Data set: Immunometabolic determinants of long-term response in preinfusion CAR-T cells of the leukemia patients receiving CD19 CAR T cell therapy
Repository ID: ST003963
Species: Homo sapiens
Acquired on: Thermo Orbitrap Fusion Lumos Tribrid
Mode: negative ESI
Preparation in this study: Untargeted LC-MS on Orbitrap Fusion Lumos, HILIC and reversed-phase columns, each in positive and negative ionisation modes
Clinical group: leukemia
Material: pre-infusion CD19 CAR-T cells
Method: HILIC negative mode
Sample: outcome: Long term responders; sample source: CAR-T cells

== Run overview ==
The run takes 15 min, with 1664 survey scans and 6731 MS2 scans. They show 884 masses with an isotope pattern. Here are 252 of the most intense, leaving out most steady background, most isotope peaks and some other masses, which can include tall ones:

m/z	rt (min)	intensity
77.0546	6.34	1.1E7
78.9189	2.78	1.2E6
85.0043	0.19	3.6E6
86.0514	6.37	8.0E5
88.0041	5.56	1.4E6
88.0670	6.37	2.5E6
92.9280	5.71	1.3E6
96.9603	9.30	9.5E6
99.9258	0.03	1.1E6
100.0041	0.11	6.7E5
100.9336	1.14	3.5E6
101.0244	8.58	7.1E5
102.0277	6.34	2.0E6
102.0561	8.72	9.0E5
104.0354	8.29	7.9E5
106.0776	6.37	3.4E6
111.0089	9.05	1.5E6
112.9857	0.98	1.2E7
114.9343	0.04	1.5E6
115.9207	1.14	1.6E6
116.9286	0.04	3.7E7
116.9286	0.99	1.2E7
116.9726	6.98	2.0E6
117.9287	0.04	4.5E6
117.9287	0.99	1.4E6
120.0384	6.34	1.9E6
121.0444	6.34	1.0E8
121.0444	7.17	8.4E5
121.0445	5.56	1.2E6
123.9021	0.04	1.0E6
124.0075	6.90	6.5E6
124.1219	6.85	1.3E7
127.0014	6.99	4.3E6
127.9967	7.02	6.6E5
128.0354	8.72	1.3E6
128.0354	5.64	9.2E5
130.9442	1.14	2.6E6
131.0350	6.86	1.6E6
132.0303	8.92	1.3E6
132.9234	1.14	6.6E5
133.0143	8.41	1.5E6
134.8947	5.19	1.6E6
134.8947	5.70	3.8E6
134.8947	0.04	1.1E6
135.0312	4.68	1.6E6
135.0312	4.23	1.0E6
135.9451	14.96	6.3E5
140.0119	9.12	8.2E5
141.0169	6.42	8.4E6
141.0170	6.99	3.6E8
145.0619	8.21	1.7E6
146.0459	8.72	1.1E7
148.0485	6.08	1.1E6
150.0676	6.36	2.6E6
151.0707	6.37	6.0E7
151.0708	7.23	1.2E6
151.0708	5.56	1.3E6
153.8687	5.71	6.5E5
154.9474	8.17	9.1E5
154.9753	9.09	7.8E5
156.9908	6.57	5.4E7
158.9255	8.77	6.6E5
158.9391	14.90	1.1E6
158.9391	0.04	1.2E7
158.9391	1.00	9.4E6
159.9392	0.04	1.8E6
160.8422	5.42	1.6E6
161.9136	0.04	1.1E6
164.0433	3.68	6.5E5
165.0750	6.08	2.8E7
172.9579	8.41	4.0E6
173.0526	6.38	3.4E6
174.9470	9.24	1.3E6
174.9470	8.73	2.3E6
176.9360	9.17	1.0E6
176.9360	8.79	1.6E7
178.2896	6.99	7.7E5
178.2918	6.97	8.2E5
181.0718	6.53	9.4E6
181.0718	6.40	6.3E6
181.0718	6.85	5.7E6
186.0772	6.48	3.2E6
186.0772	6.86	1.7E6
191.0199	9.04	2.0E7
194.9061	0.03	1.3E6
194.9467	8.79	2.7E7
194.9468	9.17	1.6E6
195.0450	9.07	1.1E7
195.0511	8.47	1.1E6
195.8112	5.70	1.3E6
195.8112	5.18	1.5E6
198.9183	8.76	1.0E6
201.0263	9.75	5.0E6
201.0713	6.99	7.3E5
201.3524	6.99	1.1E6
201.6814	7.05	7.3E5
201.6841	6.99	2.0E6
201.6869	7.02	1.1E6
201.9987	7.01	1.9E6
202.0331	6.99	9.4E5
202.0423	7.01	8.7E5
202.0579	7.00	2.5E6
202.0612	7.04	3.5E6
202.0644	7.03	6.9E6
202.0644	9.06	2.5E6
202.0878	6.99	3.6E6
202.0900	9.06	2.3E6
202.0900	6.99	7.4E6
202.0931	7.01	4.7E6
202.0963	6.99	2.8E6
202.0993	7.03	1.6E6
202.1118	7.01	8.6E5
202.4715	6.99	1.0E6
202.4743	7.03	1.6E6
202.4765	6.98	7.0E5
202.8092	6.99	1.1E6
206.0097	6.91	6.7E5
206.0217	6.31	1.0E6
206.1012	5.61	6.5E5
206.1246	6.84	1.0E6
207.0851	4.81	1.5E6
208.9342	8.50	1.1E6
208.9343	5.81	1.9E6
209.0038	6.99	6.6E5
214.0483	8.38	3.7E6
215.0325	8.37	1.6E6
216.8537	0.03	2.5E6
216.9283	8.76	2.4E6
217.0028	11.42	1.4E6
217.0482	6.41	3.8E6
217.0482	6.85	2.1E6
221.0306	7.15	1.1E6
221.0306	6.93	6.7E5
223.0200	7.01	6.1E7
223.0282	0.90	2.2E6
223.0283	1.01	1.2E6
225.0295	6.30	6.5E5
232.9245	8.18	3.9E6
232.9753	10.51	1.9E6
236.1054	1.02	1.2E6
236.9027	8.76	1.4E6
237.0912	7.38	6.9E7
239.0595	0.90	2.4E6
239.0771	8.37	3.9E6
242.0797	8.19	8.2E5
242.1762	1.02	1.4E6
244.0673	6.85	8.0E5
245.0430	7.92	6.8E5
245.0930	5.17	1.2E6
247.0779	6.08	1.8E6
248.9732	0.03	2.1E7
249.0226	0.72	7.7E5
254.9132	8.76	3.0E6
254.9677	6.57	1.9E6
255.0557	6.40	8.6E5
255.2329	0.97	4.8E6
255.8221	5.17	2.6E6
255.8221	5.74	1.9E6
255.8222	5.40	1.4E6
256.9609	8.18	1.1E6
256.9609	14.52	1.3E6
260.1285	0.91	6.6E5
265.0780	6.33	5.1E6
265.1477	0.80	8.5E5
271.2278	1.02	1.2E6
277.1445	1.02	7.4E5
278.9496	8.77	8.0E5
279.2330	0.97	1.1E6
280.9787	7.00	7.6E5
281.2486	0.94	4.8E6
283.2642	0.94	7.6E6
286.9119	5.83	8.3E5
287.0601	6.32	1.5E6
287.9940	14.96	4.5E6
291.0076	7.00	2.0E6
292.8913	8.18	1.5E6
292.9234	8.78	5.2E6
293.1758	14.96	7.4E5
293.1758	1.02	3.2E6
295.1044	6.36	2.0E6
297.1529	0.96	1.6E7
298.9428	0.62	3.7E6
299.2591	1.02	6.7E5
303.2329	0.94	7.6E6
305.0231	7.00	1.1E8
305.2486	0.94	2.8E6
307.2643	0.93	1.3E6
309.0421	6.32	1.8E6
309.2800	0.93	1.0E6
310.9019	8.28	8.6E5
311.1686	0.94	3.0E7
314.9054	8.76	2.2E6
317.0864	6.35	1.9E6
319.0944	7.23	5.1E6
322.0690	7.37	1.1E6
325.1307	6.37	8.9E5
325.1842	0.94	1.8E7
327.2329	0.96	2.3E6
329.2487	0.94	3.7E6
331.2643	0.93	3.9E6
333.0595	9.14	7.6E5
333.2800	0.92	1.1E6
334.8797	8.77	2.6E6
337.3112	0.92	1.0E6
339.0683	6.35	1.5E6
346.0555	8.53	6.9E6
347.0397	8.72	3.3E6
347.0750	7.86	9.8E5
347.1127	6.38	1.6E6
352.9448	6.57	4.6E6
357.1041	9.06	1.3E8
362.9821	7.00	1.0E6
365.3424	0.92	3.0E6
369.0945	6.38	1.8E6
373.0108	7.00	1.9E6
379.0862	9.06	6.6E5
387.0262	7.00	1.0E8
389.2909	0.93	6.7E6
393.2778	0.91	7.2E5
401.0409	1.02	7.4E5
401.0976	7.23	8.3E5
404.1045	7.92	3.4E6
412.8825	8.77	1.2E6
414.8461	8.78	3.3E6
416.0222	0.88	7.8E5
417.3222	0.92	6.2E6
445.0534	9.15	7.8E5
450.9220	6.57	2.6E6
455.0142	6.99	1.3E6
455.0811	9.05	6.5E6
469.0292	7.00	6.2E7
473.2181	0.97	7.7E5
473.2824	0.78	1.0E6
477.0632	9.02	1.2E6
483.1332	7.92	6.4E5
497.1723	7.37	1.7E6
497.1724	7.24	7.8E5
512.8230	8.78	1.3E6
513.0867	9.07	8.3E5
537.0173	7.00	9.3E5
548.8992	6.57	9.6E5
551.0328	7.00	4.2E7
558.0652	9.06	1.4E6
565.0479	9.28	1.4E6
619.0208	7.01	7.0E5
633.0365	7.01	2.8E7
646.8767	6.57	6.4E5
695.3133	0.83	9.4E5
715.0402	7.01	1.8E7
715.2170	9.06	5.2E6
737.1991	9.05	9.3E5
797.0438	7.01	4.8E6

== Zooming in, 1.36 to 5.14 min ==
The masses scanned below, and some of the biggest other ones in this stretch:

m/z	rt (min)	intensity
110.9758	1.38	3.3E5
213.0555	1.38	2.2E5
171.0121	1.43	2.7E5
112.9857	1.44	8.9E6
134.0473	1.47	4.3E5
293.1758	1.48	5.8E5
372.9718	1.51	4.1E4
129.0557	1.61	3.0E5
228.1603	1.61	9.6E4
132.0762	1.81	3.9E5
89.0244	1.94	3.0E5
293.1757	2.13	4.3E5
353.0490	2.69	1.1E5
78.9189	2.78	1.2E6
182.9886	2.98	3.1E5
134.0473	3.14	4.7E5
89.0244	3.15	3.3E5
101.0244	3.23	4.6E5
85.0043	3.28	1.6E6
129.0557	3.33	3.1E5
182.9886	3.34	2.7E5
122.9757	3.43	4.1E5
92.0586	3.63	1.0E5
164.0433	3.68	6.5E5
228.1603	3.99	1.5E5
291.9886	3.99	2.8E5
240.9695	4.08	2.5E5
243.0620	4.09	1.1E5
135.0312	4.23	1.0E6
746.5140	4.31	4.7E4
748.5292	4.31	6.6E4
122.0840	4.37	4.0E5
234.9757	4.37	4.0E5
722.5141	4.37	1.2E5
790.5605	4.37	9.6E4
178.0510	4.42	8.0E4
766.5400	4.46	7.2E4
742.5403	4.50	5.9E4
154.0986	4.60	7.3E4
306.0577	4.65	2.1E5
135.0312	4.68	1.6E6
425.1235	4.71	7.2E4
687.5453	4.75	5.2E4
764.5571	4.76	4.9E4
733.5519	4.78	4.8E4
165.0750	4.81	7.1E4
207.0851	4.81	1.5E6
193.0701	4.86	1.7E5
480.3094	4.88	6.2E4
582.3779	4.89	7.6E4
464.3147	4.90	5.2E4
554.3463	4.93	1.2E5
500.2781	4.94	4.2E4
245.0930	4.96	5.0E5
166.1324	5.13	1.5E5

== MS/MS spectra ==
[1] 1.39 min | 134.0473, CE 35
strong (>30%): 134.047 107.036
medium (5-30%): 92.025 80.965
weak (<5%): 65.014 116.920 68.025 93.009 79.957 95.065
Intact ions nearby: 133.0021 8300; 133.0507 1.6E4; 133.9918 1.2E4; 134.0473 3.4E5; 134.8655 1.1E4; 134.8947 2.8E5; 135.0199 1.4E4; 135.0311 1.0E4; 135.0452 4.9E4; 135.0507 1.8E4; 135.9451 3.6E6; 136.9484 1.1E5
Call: Adenine, Nc1nc[nH]c2ncnc1-2; C5H5N5, [M-H]-. No standard was run.
Peak formulas, by exact mass: m/z 65.014 C3HN2-; m/z 92.025 C4H2N3-; m/z 107.036 C4H3N4-; m/z 134.047 C5H4N5- (precursor)
Ranked candidates for C5H5N5 [M-H]-: Adenine, Nc1nc[nH]c2ncnc1-2, p=0.94; not listed, p=0.06

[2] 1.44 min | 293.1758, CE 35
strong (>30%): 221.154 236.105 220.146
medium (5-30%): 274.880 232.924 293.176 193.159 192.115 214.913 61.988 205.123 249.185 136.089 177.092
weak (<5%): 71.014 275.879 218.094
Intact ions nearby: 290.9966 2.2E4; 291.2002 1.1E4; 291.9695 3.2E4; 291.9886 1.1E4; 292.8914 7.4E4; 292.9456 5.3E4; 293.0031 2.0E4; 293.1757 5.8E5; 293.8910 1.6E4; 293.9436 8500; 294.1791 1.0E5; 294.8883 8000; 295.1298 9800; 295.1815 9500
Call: Likely formula C17H26O4 ([M-H]-, ion C17H25O4-).
Peak formulas, by exact mass: m/z 71.014 C3H3O2-; m/z 177.092 C11H13O2-; m/z 192.115 C12H16O2-•; m/z 193.159 C13H21O-; m/z 205.123 C13H17O2-; m/z 220.146 C14H20O2-•; m/z 221.154 C14H21O2-; m/z 236.105 C13H16O4-•; m/z 249.185 C16H25O2-; m/z 293.176 C17H25O4- (precursor)
Ranked candidates for C17H26O4 [M-H]-: CC(C)(C)C1=CC(O)(CCC(=O)O)C=C(C(C)(C)C)C1=O, p=0.30; 2-(3,5-ditert-butyl-4-hydroxyphenoxy)propanoic acid, CC(Oc1cc(C(C)(C)C)c(O)c(C(C)(C)C)c1)C(=O)O, p=0.04; CCOC(=O)C1=CC(O)(C(C)(C)C)C(=O)C(C(C)(C)C)=C1, p=0.03; not listed, p=0.63

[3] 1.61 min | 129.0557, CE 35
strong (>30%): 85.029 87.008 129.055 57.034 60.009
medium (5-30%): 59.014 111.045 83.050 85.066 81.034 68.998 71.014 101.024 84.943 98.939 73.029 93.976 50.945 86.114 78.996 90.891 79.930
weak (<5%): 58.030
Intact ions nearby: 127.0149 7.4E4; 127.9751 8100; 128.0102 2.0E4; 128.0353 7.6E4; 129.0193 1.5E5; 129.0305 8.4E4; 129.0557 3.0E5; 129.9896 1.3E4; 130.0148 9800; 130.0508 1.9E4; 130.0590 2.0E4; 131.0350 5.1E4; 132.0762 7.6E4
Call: Composition C6H9O3-; not identified further.
Peak formulas, by exact mass: m/z 57.034 C3H5O-; m/z 59.014 C2H3O2-; m/z 68.998 C3HO2-; m/z 71.014 C3H3O2-; m/z 73.029 C3H5O2-; m/z 81.034 C5H5O-; m/z 83.050 C5H7O-; m/z 85.029 C4H5O2-; m/z 85.066 C5H9O-; m/z 87.008 C3H3O3-; m/z 101.024 C4H5O3-; m/z 111.045 C6H7O2-; m/z 129.055 C6H9O3- (precursor)

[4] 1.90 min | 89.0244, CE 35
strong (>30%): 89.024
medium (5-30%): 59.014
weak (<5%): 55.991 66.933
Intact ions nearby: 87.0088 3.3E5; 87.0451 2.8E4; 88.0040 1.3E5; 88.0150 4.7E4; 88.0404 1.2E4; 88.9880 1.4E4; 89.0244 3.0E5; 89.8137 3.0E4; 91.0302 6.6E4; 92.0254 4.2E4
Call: Likely formula C3H6O3 ([M-H]-, ion C3H5O3-).
Peak formulas, by exact mass: m/z 59.014 C2H3O2-; m/z 89.024 C3H5O3- (precursor)
Ranked candidates for C3H6O3 [M-H]-: 3-hydroxypropionic acid, O=C(O)CCO, p=0.36; Methoxyacetic acid, COCC(=O)O, p=0.10; 3-(hydroxymethyl)oxiran-2-ol, OCC1OC1O, p=0.09; not listed, p=0.45

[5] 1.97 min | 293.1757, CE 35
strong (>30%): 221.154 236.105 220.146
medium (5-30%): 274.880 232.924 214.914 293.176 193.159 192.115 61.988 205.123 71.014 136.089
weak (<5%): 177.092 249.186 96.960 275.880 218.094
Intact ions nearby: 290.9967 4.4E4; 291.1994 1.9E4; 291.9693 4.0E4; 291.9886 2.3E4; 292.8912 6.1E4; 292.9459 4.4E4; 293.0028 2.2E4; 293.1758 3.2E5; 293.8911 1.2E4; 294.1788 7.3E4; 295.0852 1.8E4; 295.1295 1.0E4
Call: Composition C17H25O4-; not identified further.
Peak formulas, by exact mass: m/z 71.014 C3H3O2-; m/z 177.092 C11H13O2-; m/z 192.115 C12H16O2-•; m/z 193.159 C13H21O-; m/z 205.123 C13H17O2-; m/z 220.146 C14H20O2-•; m/z 221.154 C14H21O2-; m/z 236.105 C13H16O4-•; m/z 249.186 C16H25O2-; m/z 293.176 C17H25O4- (precursor)

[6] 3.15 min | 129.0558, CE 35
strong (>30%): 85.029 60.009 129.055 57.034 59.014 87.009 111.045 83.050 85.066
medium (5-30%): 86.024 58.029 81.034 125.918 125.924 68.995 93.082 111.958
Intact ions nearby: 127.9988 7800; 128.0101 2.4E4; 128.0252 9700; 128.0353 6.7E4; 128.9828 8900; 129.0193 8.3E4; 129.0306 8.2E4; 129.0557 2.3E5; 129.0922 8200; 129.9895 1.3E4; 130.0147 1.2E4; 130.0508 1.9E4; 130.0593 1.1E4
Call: Composition C6H9O3-; not identified further.
Peak formulas, by exact mass: m/z 57.034 C3H5O-; m/z 59.014 C2H3O2-; m/z 81.034 C5H5O-; m/z 83.050 C5H7O-; m/z 85.029 C4H5O2-; m/z 85.066 C5H9O-; m/z 87.009 C3H3O3-; m/z 111.045 C6H7O2-; m/z 129.055 C6H9O3- (precursor)

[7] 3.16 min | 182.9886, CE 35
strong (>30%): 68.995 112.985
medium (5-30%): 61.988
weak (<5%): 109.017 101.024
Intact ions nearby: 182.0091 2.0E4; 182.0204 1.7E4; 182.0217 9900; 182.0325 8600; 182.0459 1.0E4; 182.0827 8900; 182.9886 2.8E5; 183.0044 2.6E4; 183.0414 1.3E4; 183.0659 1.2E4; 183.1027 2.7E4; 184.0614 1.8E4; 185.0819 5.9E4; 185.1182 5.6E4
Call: Composition C3HF6O2-; not identified further.
Peak formulas, by exact mass: m/z 68.995 CF3-; m/z 112.985 C2F3O2-

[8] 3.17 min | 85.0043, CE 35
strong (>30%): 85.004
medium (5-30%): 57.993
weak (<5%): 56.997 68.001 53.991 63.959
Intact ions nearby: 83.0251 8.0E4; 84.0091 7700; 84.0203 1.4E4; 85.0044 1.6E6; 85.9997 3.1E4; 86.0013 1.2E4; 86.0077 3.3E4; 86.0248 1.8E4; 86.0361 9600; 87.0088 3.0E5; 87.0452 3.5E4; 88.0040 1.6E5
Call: Likely formula C2H2N2O2 ([M-H]-, ion C2HN2O2-).
Peak formulas, by exact mass: m/z 57.993 CNO2-; m/z 68.001 C2N2O-•; m/z 85.004 C2HN2O2- (precursor)
Ranked candidates for C2H2N2O2 [M-H]-: 1-cyano-N-hydroxyformamide, N#CC(=O)NO, p=0.29; Furoxan, [O-][n+]1ccno1, p=0.12; 2-oxido-1,2,4-oxadiazol-2-ium, [O-][n+]1cnco1, p=0.04; not listed, p=0.55

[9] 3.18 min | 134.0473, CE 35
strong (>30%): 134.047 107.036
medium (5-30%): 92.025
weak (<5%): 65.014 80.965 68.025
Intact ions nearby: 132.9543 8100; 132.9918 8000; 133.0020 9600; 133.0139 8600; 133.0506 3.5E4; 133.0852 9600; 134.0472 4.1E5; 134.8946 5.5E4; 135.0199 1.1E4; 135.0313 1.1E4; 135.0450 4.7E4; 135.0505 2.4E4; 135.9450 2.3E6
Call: Adenine, Nc1nc[nH]c2ncnc1-2; C5H5N5, [M-H]-. No standard was run.
Peak formulas, by exact mass: m/z 65.014 C3HN2-; m/z 92.025 C4H2N3-; m/z 107.036 C4H3N4-; m/z 134.047 C5H4N5- (precursor)
Ranked candidates for C5H5N5 [M-H]-: Adenine, Nc1nc[nH]c2ncnc1-2, p=0.95; not listed, p=0.05

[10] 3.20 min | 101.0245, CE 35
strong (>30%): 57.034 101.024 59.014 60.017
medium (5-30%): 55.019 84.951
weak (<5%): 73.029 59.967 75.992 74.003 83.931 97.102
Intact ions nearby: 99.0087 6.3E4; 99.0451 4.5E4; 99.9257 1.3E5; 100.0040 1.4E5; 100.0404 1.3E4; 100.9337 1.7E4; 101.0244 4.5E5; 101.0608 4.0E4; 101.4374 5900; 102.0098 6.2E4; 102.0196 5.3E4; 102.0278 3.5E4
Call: Composition C4H5O3-; not identified further.
Peak formulas, by exact mass: m/z 55.019 C3H3O-; m/z 57.034 C3H5O-; m/z 59.014 C2H3O2-; m/z 73.029 C3H5O2-; m/z 101.024 C4H5O3- (precursor)

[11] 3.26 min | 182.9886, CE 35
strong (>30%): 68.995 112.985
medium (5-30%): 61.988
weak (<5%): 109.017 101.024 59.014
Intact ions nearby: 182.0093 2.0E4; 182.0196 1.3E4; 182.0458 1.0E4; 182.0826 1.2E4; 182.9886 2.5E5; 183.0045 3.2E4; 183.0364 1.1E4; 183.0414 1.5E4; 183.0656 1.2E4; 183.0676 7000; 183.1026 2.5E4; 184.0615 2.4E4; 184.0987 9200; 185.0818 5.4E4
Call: Composition C3HF6O2-; not identified further.
Peak formulas, by exact mass: m/z 68.995 CF3-; m/z 112.985 C2F3O2-

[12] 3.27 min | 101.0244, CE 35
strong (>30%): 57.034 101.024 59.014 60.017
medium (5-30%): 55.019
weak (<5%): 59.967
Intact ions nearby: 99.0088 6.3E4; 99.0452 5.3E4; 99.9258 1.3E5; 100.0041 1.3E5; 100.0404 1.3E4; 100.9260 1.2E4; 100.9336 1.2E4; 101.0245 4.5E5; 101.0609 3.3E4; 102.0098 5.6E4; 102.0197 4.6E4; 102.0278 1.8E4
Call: Composition C4H5O3-; not identified further.
Peak formulas, by exact mass: m/z 55.019 C3H3O-; m/z 57.034 C3H5O-; m/z 59.014 C2H3O2-; m/z 101.024 C4H5O3- (precursor)

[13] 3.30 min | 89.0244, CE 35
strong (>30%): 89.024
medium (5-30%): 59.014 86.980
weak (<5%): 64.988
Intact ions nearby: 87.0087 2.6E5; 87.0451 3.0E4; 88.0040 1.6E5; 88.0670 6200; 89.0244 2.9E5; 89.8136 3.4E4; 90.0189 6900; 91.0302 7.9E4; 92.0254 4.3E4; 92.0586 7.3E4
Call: Likely formula C3H6O3 ([M-H]-, ion C3H5O3-).
Peak formulas, by exact mass: m/z 59.014 C2H3O2-; m/z 89.024 C3H5O3- (precursor)
Ranked candidates for C3H6O3 [M-H]-: 3-hydroxypropionic acid, O=C(O)CCO, p=0.36; Methoxyacetic acid, COCC(=O)O, p=0.11; 3-(hydroxymethyl)oxiran-2-ol, OCC1OC1O, p=0.10; not listed, p=0.43

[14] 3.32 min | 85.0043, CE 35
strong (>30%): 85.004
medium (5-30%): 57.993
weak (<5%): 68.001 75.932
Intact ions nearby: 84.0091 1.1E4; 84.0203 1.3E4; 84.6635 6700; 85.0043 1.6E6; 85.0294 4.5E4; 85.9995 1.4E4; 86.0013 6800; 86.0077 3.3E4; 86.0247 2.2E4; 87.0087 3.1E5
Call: Likely formula C2H2N2O2 ([M-H]-, ion C2HN2O2-).
Peak formulas, by exact mass: m/z 57.993 CNO2-; m/z 68.001 C2N2O-•; m/z 85.004 C2HN2O2- (precursor)
Ranked candidates for C2H2N2O2 [M-H]-: 1-cyano-N-hydroxyformamide, N#CC(=O)NO, p=0.48; Furoxan, [O-][n+]1ccno1, p=0.09; not listed, p=0.43

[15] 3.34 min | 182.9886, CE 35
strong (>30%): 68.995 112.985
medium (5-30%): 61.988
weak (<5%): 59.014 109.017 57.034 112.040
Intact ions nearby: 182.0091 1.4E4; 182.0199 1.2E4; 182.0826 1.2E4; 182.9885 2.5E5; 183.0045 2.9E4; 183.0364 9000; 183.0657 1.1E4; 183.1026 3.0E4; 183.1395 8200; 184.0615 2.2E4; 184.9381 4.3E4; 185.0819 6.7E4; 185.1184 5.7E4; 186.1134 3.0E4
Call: Composition C3HF6O2-; not identified further.
Peak formulas, by exact mass: m/z 68.995 CF3-; m/z 112.985 C2F3O2-

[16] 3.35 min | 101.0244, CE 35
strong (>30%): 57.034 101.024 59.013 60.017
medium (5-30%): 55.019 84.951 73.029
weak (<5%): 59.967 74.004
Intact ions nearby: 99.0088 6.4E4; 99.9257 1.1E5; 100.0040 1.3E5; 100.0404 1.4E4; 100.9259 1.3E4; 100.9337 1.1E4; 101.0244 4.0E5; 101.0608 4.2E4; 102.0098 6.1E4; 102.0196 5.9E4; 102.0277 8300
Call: Composition C4H5O3-; not identified further.
Peak formulas, by exact mass: m/z 55.019 C3H3O-; m/z 57.034 C3H5O-; m/z 59.013 C2H3O2-; m/z 73.029 C3H5O2-; m/z 101.024 C4H5O3- (precursor)

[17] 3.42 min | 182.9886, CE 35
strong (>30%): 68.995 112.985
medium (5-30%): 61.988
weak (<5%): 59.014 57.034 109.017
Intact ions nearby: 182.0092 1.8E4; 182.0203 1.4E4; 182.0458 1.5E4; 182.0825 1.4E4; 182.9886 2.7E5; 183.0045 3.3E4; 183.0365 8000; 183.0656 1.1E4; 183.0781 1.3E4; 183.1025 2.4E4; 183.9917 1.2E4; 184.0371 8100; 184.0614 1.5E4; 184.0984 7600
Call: Composition C3HF6O2-; not identified further.
Peak formulas, by exact mass: m/z 68.995 CF3-; m/z 112.985 C2F3O2-

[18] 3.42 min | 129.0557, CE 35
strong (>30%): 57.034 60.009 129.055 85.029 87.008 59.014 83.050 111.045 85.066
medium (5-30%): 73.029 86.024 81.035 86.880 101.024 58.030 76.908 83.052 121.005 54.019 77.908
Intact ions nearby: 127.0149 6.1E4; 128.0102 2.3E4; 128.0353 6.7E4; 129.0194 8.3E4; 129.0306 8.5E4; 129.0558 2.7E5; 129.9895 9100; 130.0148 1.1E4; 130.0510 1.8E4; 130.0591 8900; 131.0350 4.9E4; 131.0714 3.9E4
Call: Composition C6H9O3-; not identified further.
Peak formulas, by exact mass: m/z 57.034 C3H5O-; m/z 59.014 C2H3O2-; m/z 73.029 C3H5O2-; m/z 81.035 C5H5O-; m/z 83.050 C5H7O-; m/z 85.029 C4H5O2-; m/z 85.066 C5H9O-; m/z 87.008 C3H3O3-; m/z 101.024 C4H5O3-; m/z 111.045 C6H7O2-; m/z 129.055 C6H9O3- (precursor)

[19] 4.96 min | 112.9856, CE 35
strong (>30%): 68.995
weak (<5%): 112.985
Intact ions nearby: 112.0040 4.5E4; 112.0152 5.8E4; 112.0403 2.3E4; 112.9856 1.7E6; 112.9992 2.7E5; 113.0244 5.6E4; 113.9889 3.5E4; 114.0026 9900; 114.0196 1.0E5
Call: [M-H]- of C2HF3O2; best candidate, uncertain: Trifluoroacetic acid, O=C(O)C(F)(F)F. This scan alone may not settle the call.
Peak formulas, by exact mass: m/z 68.995 CF3-; m/z 112.985 C2F3O2- (precursor)
Ranked candidates for C2HF3O2 [M-H]-: Trifluoroacetic acid, O=C(O)C(F)(F)F, p=0.54; 2,2-difluoro-2-hydroxyacetyl fluoride, O=C(F)C(O)(F)F, p=0.09; difluoromethyl carbonofluoridate, O=C(F)OC(F)F, p=0.04; not listed, p=0.33

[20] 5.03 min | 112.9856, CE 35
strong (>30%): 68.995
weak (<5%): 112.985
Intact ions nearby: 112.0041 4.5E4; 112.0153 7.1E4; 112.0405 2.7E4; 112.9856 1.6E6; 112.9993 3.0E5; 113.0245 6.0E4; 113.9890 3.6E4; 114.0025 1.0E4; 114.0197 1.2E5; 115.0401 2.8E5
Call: [M-H]- of C2HF3O2, probably Trifluoroacetic acid, O=C(O)C(F)(F)F. Class: Carboxylic acids and derivatives. This scan alone may not settle the call.
Peak formulas, by exact mass: m/z 68.995 CF3-; m/z 112.985 C2F3O2- (precursor)
Ranked candidates for C2HF3O2 [M-H]-: Trifluoroacetic acid, O=C(O)C(F)(F)F, p=0.77; not listed, p=0.23

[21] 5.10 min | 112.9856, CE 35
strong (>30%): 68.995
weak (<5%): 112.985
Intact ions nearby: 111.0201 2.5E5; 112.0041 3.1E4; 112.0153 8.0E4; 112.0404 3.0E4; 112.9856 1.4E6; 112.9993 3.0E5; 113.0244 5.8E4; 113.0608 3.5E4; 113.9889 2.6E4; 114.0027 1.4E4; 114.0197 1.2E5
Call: [M-H]- of C2HF3O2; best candidate, uncertain: Trifluoroacetic acid, O=C(O)C(F)(F)F. Class: Carboxylic acids and derivatives. This scan alone may not settle the call.
Peak formulas, by exact mass: m/z 68.995 CF3-; m/z 112.985 C2F3O2- (precursor)
Ranked candidates for C2HF3O2 [M-H]-: Trifluoroacetic acid, O=C(O)C(F)(F)F, p=0.52; 2,2-difluoro-2-hydroxyacetyl fluoride, O=C(F)C(O)(F)F, p=0.10; difluoromethyl carbonofluoridate, O=C(F)OC(F)F, p=0.05; not listed, p=0.33

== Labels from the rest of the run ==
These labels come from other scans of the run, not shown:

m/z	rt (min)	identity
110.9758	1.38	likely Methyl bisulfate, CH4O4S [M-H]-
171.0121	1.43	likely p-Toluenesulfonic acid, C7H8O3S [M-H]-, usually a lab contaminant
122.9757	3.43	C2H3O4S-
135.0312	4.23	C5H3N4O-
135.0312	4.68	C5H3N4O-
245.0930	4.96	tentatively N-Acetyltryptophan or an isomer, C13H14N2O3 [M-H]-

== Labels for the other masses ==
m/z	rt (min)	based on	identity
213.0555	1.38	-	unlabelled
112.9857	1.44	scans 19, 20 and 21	likely Trifluoroacetic acid, C2HF3O2 [M-H]-, usually a lab contaminant
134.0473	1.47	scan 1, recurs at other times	Adenine, C5H5N5 [M-H]- (perhaps background, or a peak's tail)
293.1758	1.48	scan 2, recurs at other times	probably C17H26O4 [M-H]- (perhaps background, or a peak's tail)
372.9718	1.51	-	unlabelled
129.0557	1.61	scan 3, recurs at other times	C6H9O3- (perhaps background, or a peak's tail)
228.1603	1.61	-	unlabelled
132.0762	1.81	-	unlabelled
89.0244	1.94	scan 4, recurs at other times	probably C3H6O3 [M-H]- (perhaps background, or a peak's tail)
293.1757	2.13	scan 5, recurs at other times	C17H25O4- (perhaps background, or a peak's tail)
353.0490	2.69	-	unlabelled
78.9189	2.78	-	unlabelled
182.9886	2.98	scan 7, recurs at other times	C3HF6O2- (perhaps background, or a peak's tail)
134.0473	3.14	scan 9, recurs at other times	Adenine, C5H5N5 [M-H]- (perhaps background, or a peak's tail)
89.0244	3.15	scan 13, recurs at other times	probably C3H6O3 [M-H]- (perhaps background, or a peak's tail)
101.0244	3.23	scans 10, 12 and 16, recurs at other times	C4H5O3- (perhaps background, or a peak's tail)
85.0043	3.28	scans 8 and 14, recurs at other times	probably C2H2N2O2 [M-H]- (perhaps background, or a peak's tail)
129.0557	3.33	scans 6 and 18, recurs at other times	C6H9O3- (perhaps background, or a peak's tail)
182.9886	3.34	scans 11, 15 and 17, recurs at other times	C3HF6O2- (perhaps background, or a peak's tail)
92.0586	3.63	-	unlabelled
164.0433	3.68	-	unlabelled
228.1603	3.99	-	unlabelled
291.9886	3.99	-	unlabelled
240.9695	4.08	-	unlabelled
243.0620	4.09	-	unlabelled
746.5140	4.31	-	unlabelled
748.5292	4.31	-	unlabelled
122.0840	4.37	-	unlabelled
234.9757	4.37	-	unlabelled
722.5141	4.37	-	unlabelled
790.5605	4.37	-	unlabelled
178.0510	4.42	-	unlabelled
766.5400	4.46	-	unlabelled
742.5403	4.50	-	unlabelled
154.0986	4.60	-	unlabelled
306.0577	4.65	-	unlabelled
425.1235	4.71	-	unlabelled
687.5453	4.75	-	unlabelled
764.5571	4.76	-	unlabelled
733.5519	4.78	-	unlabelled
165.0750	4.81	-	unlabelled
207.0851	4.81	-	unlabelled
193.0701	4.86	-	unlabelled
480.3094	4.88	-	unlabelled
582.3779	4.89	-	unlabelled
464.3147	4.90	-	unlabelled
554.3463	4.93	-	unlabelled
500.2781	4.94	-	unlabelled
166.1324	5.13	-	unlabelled